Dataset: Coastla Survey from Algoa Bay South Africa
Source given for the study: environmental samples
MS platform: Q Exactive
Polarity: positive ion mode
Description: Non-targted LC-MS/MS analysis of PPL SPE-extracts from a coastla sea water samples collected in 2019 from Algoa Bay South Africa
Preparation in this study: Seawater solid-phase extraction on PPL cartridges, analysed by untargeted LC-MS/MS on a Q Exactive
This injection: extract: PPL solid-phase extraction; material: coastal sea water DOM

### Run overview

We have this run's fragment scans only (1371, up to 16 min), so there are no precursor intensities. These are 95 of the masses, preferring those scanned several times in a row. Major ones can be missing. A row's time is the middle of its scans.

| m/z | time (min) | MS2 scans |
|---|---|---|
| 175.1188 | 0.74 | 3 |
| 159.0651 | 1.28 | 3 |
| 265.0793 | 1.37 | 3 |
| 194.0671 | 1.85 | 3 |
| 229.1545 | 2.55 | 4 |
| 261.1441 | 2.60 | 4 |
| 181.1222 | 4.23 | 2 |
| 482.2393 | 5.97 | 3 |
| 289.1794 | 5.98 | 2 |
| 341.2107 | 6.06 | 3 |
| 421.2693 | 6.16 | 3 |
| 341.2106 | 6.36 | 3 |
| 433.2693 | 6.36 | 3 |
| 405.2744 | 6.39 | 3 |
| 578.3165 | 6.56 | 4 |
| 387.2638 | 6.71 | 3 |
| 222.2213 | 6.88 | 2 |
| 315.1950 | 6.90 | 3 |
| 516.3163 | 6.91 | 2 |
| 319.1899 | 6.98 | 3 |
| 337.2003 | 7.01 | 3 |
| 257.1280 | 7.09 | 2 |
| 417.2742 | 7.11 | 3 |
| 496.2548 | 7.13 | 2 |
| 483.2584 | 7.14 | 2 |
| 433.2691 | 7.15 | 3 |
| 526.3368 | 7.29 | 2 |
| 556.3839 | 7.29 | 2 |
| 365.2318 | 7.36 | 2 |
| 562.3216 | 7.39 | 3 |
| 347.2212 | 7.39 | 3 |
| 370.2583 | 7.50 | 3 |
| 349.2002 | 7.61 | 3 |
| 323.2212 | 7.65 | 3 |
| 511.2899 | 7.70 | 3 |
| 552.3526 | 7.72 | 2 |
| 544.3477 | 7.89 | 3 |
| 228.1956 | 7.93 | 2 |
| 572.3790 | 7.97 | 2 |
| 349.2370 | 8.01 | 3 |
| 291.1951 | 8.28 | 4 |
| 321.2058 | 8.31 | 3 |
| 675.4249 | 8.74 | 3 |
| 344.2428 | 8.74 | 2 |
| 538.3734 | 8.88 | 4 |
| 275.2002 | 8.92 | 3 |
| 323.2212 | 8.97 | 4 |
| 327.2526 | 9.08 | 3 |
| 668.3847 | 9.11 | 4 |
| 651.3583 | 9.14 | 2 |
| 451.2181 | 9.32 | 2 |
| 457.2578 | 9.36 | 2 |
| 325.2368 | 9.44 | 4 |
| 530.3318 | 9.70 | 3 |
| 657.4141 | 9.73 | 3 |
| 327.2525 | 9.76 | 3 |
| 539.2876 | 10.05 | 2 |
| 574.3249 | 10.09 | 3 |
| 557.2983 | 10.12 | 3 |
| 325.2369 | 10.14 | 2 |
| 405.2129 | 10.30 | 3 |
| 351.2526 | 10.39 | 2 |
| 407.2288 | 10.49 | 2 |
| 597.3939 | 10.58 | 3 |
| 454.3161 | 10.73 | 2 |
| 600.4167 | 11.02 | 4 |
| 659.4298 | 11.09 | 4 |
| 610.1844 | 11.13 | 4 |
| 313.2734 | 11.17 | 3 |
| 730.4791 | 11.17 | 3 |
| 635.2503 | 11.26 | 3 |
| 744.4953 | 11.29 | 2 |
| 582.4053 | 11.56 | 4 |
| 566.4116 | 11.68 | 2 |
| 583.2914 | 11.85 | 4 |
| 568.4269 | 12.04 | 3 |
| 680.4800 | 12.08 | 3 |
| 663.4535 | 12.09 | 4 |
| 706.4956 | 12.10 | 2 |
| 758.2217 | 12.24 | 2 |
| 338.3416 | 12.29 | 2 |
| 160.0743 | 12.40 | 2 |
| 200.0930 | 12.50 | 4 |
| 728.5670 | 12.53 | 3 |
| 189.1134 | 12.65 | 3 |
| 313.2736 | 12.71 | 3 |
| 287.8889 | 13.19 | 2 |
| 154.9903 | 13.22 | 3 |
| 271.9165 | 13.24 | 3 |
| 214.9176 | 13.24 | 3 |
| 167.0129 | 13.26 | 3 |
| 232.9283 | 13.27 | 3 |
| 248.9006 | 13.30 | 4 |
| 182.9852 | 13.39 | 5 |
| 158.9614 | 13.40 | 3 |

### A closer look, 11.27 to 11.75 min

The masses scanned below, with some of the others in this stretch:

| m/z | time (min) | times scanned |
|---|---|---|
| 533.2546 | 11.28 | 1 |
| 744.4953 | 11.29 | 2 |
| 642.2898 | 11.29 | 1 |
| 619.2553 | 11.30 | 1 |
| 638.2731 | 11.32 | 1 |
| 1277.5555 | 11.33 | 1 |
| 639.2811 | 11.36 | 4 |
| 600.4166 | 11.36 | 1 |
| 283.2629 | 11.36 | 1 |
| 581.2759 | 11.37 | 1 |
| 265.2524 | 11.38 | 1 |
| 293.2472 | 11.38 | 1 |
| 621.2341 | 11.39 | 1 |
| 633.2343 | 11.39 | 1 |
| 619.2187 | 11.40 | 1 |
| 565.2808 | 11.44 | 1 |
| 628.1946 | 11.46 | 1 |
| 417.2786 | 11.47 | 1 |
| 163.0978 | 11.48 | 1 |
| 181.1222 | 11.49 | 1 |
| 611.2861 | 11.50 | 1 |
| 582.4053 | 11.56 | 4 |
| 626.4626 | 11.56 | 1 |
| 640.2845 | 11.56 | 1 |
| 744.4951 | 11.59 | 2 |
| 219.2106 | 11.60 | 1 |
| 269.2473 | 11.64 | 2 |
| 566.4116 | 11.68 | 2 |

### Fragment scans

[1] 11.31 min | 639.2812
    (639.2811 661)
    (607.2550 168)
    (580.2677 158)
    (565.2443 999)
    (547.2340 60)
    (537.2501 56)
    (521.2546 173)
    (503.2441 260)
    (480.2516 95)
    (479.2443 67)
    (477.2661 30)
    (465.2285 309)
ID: Tentative composition C36H39N4O7+.
Peak formulas, by exact mass:
537.2501: C32H33N4O4+
547.2340: C33H31N4O4+ loss of C3H8O3
565.2443: C33H33N4O5+ loss of C3H6O2
580.2677: C34H36N4O5+•
607.2550: C35H35N4O6+ loss of CH4O
639.2811: precursor

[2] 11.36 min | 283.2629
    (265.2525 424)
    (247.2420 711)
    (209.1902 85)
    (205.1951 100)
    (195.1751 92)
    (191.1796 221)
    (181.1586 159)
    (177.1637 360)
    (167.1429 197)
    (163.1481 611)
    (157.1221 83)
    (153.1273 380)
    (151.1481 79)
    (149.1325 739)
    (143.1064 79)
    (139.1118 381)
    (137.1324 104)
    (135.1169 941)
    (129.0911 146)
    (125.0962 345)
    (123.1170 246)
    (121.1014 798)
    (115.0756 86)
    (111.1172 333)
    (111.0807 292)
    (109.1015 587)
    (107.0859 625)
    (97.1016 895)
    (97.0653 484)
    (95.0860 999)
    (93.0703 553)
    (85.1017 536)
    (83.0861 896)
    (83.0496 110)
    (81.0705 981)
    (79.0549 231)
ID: Ion formula C18H35O2+; adduct and structure open.
Peak formulas, by exact mass:
79.0549: C6H7+
81.0705: C6H9+
83.0496: C5H7O+
83.0861: C6H11+
85.1017: C6H13+
93.0703: C7H9+
95.0860: C7H11+
97.0653: C6H9O+
97.1016: C7H13+
107.0859: C8H11+
109.1015: C8H13+
111.0807: C7H11O+
111.1172: C8H15+
115.0756: C6H11O2+
123.1170: C9H15+
125.0962: C8H13O+
129.0911: C7H13O2+
135.1169: C10H15+
137.1324: C10H17+
139.1118: C9H15O+
143.1064: C8H15O2+
149.1325: C11H17+
151.1481: C11H19+
153.1273: C10H17O+
157.1221: C9H17O2+
167.1429: C11H19O+
181.1586: C12H21O+
195.1751: C13H23O+ loss of C5H12O
205.1951: C15H25+
209.1902: C14H25O+ loss of C4H10O
247.2420: C18H31+ loss of 2 H2O
265.2525: C18H33O+ loss of H2O

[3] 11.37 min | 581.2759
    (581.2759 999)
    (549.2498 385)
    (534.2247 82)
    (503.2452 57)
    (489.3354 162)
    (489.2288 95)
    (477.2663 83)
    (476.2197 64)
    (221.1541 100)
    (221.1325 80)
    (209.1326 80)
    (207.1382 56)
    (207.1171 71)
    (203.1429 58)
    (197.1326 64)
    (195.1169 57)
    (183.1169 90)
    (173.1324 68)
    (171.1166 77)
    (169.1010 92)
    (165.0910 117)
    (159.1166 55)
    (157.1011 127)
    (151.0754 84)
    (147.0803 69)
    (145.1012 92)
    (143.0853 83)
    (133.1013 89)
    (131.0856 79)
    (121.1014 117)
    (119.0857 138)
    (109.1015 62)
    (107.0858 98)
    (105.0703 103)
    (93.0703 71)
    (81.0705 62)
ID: C34H37N4O5+; most likely C34H36N4O5 as [M+H]+. No structure assigned.
Peak formulas, by exact mass:
81.0705: C6H9+
93.0703: C7H9+
105.0703: C8H9+
107.0858: C8H11+
109.1015: C8H13+
119.0857: C9H11+
131.0856: C10H11+
143.0853: C11H11+
145.1012: C11H13+
147.0803: C10H11O+
151.0754: C9H11O2+
157.1011: C12H13+
159.1166: C12H15+
165.0910: C10H13O2+
169.1010: C13H13+
171.1166: C13H15+
173.1324: C13H17+
183.1169: C14H15+
195.1169: C15H15+
197.1326: C15H17+
203.1429: C14H19O+
207.1171: C16H15+
207.1382: C13H19O2+
209.1326: C16H17+
221.1325: C17H17+
221.1541: C14H21O2+
476.2197: C27H30N3O5+
477.2663: C31H33N4O+
489.2288: C31H29N4O2+ loss of C3H8O3
503.2452: C32H31N4O2+ loss of C2H6O3
549.2498: C33H33N4O4+ loss of CH4O
581.2759: precursor
Candidates for C34H36N4O5 [M+H]+, with the chance of each:
C=CC1=C(C)c2cc3nc(c4c5[nH]c(cc6[nH]c(cc1n2)C(C)C6CC)c(C)c5C(=O)OC4=O)C(CCC(=O)OC)C3C 0.27
something else 0.73

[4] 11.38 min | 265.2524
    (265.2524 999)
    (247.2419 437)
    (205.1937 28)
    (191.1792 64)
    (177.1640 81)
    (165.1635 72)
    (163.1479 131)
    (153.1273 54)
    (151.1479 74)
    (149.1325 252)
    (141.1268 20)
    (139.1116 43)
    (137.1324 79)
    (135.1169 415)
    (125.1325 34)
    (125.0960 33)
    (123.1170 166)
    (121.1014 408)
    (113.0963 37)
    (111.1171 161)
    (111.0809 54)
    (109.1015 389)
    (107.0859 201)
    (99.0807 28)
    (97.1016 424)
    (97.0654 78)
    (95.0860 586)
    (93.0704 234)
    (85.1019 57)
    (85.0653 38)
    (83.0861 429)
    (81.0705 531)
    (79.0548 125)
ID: Ion formula C18H33O+; adduct and structure open. Likely class: Fatty Acyls.
Peak formulas, by exact mass:
79.0548: C6H7+
81.0705: C6H9+
83.0861: C6H11+
85.0653: C5H9O+
85.1019: C6H13+
93.0704: C7H9+
95.0860: C7H11+
97.0654: C6H9O+
97.1016: C7H13+
99.0807: C6H11O+
107.0859: C8H11+
109.1015: C8H13+
111.0809: C7H11O+
111.1171: C8H15+
113.0963: C7H13O+
123.1170: C9H15+
125.0960: C8H13O+
125.1325: C9H17+
135.1169: C10H15+
137.1324: C10H17+
139.1116: C9H15O+
149.1325: C11H17+
151.1479: C11H19+
153.1273: C10H17O+
163.1479: C12H19+
165.1635: C12H21+
177.1640: C13H21+ loss of C5H12O
191.1792: C14H23+ loss of C4H10O
247.2419: C18H31+ loss of H2O
265.2524: precursor

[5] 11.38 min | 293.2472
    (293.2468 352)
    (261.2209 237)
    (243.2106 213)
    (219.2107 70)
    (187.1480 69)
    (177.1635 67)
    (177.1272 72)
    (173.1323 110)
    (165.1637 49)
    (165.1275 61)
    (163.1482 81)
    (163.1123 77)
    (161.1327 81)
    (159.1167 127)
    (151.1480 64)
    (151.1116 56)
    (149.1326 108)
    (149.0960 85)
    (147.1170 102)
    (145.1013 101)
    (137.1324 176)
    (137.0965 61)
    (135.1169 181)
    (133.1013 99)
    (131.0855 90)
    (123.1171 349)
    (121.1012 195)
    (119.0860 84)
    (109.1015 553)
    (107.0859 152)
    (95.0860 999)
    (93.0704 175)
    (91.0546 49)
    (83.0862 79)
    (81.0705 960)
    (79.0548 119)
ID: A weak lead: FA 18:3 methyl ester, C19H32O2, [M+H]+.
Peak formulas, by exact mass:
79.0548: C6H7+
81.0705: C6H9+
83.0862: C6H11+
91.0546: C7H7+
93.0704: C7H9+
95.0860: C7H11+
107.0859: C8H11+
109.1015: C8H13+
119.0860: C9H11+
123.1171: C9H15+
131.0855: C10H11+
135.1169: C10H15+
137.0965: C9H13O+
137.1324: C10H17+
145.1013: C11H13+
147.1170: C11H15+
149.0960: C10H13O+
149.1326: C11H17+
151.1116: C10H15O+
151.1480: C11H19+
159.1167: C12H15+
161.1327: C12H17+
163.1123: C11H15O+
163.1482: C12H19+
165.1275: C11H17O+
165.1637: C12H21+
177.1272: C12H17O+
177.1635: C13H21+
219.2107: C16H27+ loss of C3H6O2
243.2106: C18H27+
261.2209: C18H29O+ loss of CH4O
293.2468: precursor

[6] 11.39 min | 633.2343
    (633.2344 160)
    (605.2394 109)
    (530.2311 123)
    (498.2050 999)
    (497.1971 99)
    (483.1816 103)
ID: Formula candidates: C23H41N2O18+ 0.70. Top candidate: [M+H]+ of C23H40N2O18. Assuming C23H41N2O18+: fragment formulas: 605.2394 C22H41N2O17+, 498.2050 C16H36NO16+, 497.1971 C19H33N2O13+, 483.1816 C18H31N2O13+. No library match.

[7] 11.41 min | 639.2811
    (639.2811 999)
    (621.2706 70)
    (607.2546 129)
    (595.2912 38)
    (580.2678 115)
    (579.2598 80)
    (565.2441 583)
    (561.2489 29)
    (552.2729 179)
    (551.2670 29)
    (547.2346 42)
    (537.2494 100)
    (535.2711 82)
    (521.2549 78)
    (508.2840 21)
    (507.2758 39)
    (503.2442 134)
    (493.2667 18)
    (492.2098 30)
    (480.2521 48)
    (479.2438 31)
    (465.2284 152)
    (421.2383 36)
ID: Tentative composition C36H39N4O7+.
Peak formulas, by exact mass:
537.2494: C32H33N4O4+
547.2346: C33H31N4O4+ loss of C3H8O3
551.2670: C33H35N4O4+ loss of C3H4O3
561.2489: C34H33N4O4+ loss of C2H6O3
565.2441: C33H33N4O5+ loss of C3H6O2
579.2598: C34H35N4O5+ loss of C2H4O2
580.2678: C34H36N4O5+•
595.2912: C35H39N4O5+ loss of CO2
607.2546: C35H35N4O6+ loss of CH4O
621.2706: C36H37N4O6+ loss of H2O
639.2811: precursor

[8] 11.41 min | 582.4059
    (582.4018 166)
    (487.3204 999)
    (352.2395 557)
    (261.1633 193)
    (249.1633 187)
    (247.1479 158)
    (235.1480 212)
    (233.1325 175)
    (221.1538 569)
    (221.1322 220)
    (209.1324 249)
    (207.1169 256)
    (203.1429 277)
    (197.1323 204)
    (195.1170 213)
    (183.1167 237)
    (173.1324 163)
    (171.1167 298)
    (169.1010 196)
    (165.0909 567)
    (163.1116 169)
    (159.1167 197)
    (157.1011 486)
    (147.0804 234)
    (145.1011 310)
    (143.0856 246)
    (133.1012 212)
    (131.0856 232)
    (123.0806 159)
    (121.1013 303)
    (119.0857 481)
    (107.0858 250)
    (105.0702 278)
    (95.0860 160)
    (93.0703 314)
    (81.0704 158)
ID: Small ions: 173.1324 C13H17+, 171.1167 C13H15+, 169.1010 C13H13+, 163.1116 C11H15O+, 159.1167 C12H15+, 157.1011 C12H13+, 147.0804 C10H11O+, 145.1011 C11H13+, 143.0856 C11H11+, 131.0856 C10H11+, 123.0806 C8H11O+, 119.0857 C9H11+, 107.0858 C8H11+, 105.0702 C8H9+, 95.0860 C7H11+, 93.0703 C7H9+, 81.0704 C6H9+. Formula: undetermined. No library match.

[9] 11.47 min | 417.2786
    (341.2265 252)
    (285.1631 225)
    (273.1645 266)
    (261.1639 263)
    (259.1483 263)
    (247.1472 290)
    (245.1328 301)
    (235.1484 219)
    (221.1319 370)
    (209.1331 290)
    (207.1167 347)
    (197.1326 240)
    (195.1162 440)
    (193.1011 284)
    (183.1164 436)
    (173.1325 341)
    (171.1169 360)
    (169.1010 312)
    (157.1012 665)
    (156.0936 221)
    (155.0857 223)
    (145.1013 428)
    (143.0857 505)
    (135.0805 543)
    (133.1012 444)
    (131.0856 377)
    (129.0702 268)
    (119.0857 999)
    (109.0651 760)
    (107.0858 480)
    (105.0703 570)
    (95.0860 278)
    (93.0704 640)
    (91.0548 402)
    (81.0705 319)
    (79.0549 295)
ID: Tentative composition C29H37O2+. Another ion of the same compound would help confirm this.
Peak formulas, by exact mass:
79.0549: C6H7+
81.0705: C6H9+
91.0548: C7H7+
93.0704: C7H9+
95.0860: C7H11+
105.0703: C8H9+
107.0858: C8H11+
109.0651: C7H9O+
119.0857: C9H11+
129.0702: C10H9+
131.0856: C10H11+
135.0805: C9H11O+
143.0857: C11H11+
145.1013: C11H13+
155.0857: C12H11+
156.0936: C12H12+•
157.1012: C12H13+
169.1010: C13H13+
171.1169: C13H15+
173.1325: C13H17+
183.1164: C14H15+
193.1011: C15H13+
195.1162: C15H15+
197.1326: C15H17+
207.1167: C16H15+
209.1331: C16H17+
221.1319: C17H17+
235.1484: C18H19+
245.1328: C19H17+
259.1483: C20H19+
261.1639: C20H21+
273.1645: C21H21+
341.2265: C26H29+ loss of C3H8O2

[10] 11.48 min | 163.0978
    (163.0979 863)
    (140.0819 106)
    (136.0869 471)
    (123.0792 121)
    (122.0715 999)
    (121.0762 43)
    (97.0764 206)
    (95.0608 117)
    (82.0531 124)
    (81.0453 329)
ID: Ion formula C8H11N4+; adduct and structure open.
Peak formulas, by exact mass:
81.0453: C4H5N2+ loss of C4H6N2
95.0608: C5H7N2+ loss of C3H4N2
97.0764: C5H9N2+ loss of C3H2N2
121.0762: C7H9N2+ loss of CH2N2
122.0715: C6H8N3+ loss of C2H3N
123.0792: C6H9N3+•
136.0869: C7H10N3+ loss of HCN
163.0979: precursor

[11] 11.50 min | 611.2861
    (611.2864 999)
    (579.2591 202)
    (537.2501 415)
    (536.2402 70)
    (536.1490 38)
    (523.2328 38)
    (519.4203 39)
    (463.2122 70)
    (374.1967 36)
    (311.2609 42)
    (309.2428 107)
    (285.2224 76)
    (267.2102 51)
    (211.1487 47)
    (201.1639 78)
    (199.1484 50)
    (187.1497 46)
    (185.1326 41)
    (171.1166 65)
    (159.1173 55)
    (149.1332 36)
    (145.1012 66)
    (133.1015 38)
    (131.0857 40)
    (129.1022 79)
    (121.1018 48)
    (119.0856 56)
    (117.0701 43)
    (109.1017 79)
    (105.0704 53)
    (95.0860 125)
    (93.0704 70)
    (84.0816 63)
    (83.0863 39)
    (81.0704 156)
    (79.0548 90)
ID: Tentative composition C35H39N4O6+.
Peak formulas, by exact mass:
79.0548: C6H7+
81.0704: C6H9+
83.0863: C6H11+
84.0816: C5H10N+
93.0704: C7H9+
95.0860: C7H11+
105.0704: C8H9+
109.1017: C8H13+
117.0701: C9H9+
119.0856: C9H11+
129.1022: C6H13N2O+
131.0857: C10H11+
145.1012: C11H13+
149.1332: C11H17+
159.1173: C12H15+
171.1166: C13H15+
185.1326: C14H17+
199.1484: C15H19+
201.1639: C15H21+
211.1487: C16H19+
267.2102: C20H27+
285.2224: C20H29O+
374.1967: C21H28NO5+
537.2501: C32H33N4O4+ loss of C3H6O2
611.2864: precursor

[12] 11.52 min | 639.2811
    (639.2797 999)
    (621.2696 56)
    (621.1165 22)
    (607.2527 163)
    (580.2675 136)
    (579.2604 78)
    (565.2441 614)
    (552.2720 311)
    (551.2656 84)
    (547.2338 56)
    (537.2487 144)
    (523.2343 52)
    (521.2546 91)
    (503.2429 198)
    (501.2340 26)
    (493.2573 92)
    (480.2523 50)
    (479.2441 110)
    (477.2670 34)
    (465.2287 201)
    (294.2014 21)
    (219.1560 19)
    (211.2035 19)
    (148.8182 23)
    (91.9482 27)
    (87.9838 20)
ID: Tentative composition C36H39N4O7+.
Peak formulas, by exact mass:
493.2573: C28H35N3O5+•
501.2340: C25H33N4O7+
503.2429: C31H35O6+
523.2343: C31H31N4O4+
537.2487: C29H35N3O7+•
547.2338: C33H31N4O4+ loss of C3H8O3
551.2656: C33H35N4O4+ loss of C3H4O3
565.2441: C33H33N4O5+ loss of C3H6O2
579.2604: C34H35N4O5+ loss of C2H4O2
580.2675: C34H36N4O5+•
639.2797: precursor

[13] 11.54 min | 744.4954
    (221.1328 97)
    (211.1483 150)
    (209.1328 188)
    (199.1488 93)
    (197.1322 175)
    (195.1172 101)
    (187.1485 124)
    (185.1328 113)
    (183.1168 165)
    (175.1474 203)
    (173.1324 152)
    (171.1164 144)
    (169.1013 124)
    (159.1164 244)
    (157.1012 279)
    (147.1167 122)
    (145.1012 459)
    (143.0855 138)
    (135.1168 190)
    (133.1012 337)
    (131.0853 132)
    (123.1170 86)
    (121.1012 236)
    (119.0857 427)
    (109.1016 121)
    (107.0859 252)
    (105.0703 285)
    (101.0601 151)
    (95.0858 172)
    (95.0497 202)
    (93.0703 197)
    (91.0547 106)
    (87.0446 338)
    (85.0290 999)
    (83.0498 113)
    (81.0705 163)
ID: Small ions: 173.1324 C13H17+, 169.1013 C13H13+, 157.1012 C12H13+, 147.1167 C11H15+, 145.1012 C11H13+, 143.0855 C11H11+, 135.1168 C10H15+, 131.0853 C10H11+, 123.1170 C9H15+, 119.0857 C9H11+, 109.1016 C8H13+, 107.0859 C8H11+, 105.0703 C8H9+, 101.0601 C5H9O2+, 95.0858 C7H11+, 95.0497 C6H7O+, 93.0703 C7H9+, 91.0547 C7H7+, 87.0446 C4H7O2+, 85.0290 C4H5O2+, 81.0705 C6H9+. Formula: undetermined. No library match.

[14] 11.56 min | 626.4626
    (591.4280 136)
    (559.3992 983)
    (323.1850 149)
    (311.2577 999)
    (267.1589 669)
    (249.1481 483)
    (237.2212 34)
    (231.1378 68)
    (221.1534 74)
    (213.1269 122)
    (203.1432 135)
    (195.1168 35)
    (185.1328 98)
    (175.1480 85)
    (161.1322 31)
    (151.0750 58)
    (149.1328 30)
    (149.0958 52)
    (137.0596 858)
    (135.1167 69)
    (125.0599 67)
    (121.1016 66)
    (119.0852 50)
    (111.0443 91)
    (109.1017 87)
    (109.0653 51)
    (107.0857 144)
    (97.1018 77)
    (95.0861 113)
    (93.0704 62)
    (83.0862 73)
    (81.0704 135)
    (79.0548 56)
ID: Tentative composition C35H64NO8+.
Peak formulas, by exact mass:
79.0548: C6H7+
81.0704: C6H9+
83.0862: C6H11+
93.0704: C7H9+
95.0861: C7H11+
97.1018: C7H13+
107.0857: C8H11+
109.0653: C7H9O+
109.1017: C8H13+
111.0443: C6H7O2+
119.0852: C9H11+
125.0599: C7H9O2+
135.1167: C10H15+
137.0596: C8H9O2+
149.0958: C10H13O+
151.0750: C9H11O2+
175.1480: C13H19+
185.1328: C14H17+
203.1432: C14H19O+
213.1269: C15H17O+
221.1534: C14H21O2+
231.1378: C15H19O2+
249.1481: C15H21O3+
267.1589: C15H23O4+
311.2577: C19H35O3+
323.1850: C18H27O5+
559.3992: C34H55O6+
591.4280: C35H59O7+ loss of H2O + NH3

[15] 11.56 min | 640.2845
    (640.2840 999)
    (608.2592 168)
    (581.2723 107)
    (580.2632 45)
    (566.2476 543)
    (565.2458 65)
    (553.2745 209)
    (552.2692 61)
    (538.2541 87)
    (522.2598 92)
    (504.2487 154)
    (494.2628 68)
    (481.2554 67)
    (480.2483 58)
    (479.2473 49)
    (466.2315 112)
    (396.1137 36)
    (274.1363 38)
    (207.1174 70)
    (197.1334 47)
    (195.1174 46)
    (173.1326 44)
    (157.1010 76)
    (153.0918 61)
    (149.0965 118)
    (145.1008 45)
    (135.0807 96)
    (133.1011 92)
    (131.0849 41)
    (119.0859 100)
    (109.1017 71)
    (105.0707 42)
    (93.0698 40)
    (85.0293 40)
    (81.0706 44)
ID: Precursor loses CH4O to 608.2592. Small ions: 173.1326 C13H17+, 157.1010 C12H13+, 149.0965 C10H13O+, 135.0807 C9H11O+, 119.0859 C9H11+, 109.1017 C8H13+, 93.0698 C7H9+. Formula: undetermined. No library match.

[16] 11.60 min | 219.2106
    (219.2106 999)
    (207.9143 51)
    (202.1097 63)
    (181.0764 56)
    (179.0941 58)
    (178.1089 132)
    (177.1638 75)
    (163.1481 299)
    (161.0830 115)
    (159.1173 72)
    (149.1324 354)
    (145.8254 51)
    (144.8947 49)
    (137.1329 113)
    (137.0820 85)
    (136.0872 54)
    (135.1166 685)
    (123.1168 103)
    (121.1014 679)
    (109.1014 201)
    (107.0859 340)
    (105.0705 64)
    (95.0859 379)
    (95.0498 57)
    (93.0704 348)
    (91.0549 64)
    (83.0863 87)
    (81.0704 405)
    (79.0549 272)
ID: Ion formula C16H27+; adduct and structure open.
Peak formulas, by exact mass:
79.0549: C6H7+
81.0704: C6H9+
83.0863: C6H11+
91.0549: C7H7+
93.0704: C7H9+
95.0859: C7H11+
105.0705: C8H9+
107.0859: C8H11+
109.1014: C8H13+
123.1168: C9H15+ loss of C7H12
135.1166: C10H15+ loss of C6H12
137.1329: C10H17+ loss of C6H10
149.1324: C11H17+ loss of C5H10
163.1481: C12H19+ loss of C4H8
177.1638: C13H21+ loss of C3H6
219.2106: precursor

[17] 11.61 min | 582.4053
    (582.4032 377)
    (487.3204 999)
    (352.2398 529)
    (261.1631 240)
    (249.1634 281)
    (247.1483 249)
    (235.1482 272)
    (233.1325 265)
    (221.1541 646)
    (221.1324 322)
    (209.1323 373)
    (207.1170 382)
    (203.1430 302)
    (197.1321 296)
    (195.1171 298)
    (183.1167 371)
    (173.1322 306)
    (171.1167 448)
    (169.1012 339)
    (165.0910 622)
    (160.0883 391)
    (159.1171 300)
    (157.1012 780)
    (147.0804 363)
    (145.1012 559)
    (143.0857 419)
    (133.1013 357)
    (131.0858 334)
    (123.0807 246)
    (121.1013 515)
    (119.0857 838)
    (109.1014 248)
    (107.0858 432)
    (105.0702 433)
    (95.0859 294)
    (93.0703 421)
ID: Small ions: 171.1167 C13H15+, 169.1012 C13H13+, 159.1171 C12H15+, 157.1012 C12H13+, 147.0804 C10H11O+, 145.1012 C11H13+, 143.0857 C11H11+, 131.0858 C10H11+, 123.0807 C8H11O+, 119.0857 C9H11+, 109.1014 C8H13+, 107.0858 C8H11+, 105.0702 C8H9+, 95.0859 C7H11+, 93.0703 C7H9+. Formula: undetermined. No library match.

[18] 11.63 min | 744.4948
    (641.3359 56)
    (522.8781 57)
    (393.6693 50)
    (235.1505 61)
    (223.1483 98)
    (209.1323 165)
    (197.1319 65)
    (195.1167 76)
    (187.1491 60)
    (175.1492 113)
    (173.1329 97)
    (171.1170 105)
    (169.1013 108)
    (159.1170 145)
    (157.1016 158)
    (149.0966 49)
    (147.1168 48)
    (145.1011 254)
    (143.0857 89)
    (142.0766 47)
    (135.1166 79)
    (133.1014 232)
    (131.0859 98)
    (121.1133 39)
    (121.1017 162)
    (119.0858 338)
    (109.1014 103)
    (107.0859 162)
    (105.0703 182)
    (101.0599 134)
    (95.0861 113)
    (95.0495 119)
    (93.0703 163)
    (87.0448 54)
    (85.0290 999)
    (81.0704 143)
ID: Small ions: 173.1329 C13H17+, 171.1170 C13H15+, 169.1013 C13H13+, 159.1170 C12H15+, 157.1016 C12H13+, 145.1011 C11H13+, 143.0857 C11H11+, 135.1166 C10H15+, 131.0859 C10H11+, 119.0858 C9H11+, 109.1014 C8H13+, 107.0859 C8H11+, 105.0703 C8H9+, 101.0599 C5H9O2+, 95.0861 C7H11+, 95.0495 C6H7O+, 93.0703 C7H9+, 85.0290 C4H5O2+, 81.0704 C6H9+. Formula candidates: C43H71NO7P+ 0.43. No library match.

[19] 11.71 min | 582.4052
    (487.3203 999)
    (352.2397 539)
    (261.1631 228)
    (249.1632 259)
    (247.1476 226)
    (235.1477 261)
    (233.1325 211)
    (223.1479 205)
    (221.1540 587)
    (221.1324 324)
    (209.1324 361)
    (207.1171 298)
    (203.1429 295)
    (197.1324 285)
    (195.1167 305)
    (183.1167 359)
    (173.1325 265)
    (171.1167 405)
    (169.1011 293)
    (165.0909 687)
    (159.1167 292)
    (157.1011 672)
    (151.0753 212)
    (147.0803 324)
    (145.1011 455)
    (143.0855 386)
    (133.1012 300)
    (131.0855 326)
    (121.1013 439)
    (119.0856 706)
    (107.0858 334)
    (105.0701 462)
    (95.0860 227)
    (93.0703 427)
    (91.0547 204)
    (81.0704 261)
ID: Small ions: 173.1325 C13H17+, 171.1167 C13H15+, 169.1011 C13H13+, 159.1167 C12H15+, 157.1011 C12H13+, 147.0803 C10H11O+, 145.1011 C11H13+, 143.0855 C11H11+, 131.0855 C10H11+, 119.0856 C9H11+, 107.0858 C8H11+, 105.0701 C8H9+, 95.0860 C7H11+, 93.0703 C7H9+, 91.0547 C7H7+, 81.0704 C6H9+. Often a marker: 91.0547 (benzyl or tropylium); isomers are possible. Formula: undetermined. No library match.

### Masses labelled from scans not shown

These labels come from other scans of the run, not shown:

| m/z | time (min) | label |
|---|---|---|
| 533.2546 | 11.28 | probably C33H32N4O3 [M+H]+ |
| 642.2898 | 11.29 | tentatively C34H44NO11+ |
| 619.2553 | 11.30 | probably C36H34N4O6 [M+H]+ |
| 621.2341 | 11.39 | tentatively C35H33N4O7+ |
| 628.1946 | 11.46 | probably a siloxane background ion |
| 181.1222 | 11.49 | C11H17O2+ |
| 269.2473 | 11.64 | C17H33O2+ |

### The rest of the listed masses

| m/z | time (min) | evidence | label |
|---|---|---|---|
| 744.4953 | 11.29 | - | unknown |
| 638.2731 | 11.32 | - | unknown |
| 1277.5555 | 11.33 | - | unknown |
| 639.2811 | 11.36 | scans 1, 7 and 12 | tentatively C36H39N4O7+ |
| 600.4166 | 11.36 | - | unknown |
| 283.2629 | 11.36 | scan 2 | C18H35O2+ |
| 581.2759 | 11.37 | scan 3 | probably C34H36N4O5 [M+H]+ |
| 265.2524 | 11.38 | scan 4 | C18H33O+ |
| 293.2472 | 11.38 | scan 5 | tentatively FA 18:3 methyl ester, C19H32O2 [M+H]+ |
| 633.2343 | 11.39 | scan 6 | unknown |
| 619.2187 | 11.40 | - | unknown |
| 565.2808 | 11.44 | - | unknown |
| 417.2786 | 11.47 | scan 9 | tentatively C29H37O2+ |
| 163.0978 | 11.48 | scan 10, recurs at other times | C8H11N4+ (perhaps background, or a peak's tail) |
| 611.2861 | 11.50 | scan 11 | tentatively C35H39N4O6+ |
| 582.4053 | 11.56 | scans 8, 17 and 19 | unknown |
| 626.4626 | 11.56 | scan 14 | tentatively C35H64NO8+ |
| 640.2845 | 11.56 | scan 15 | unknown |
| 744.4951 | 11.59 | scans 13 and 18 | unknown |
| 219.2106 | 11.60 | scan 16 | C16H27+ |
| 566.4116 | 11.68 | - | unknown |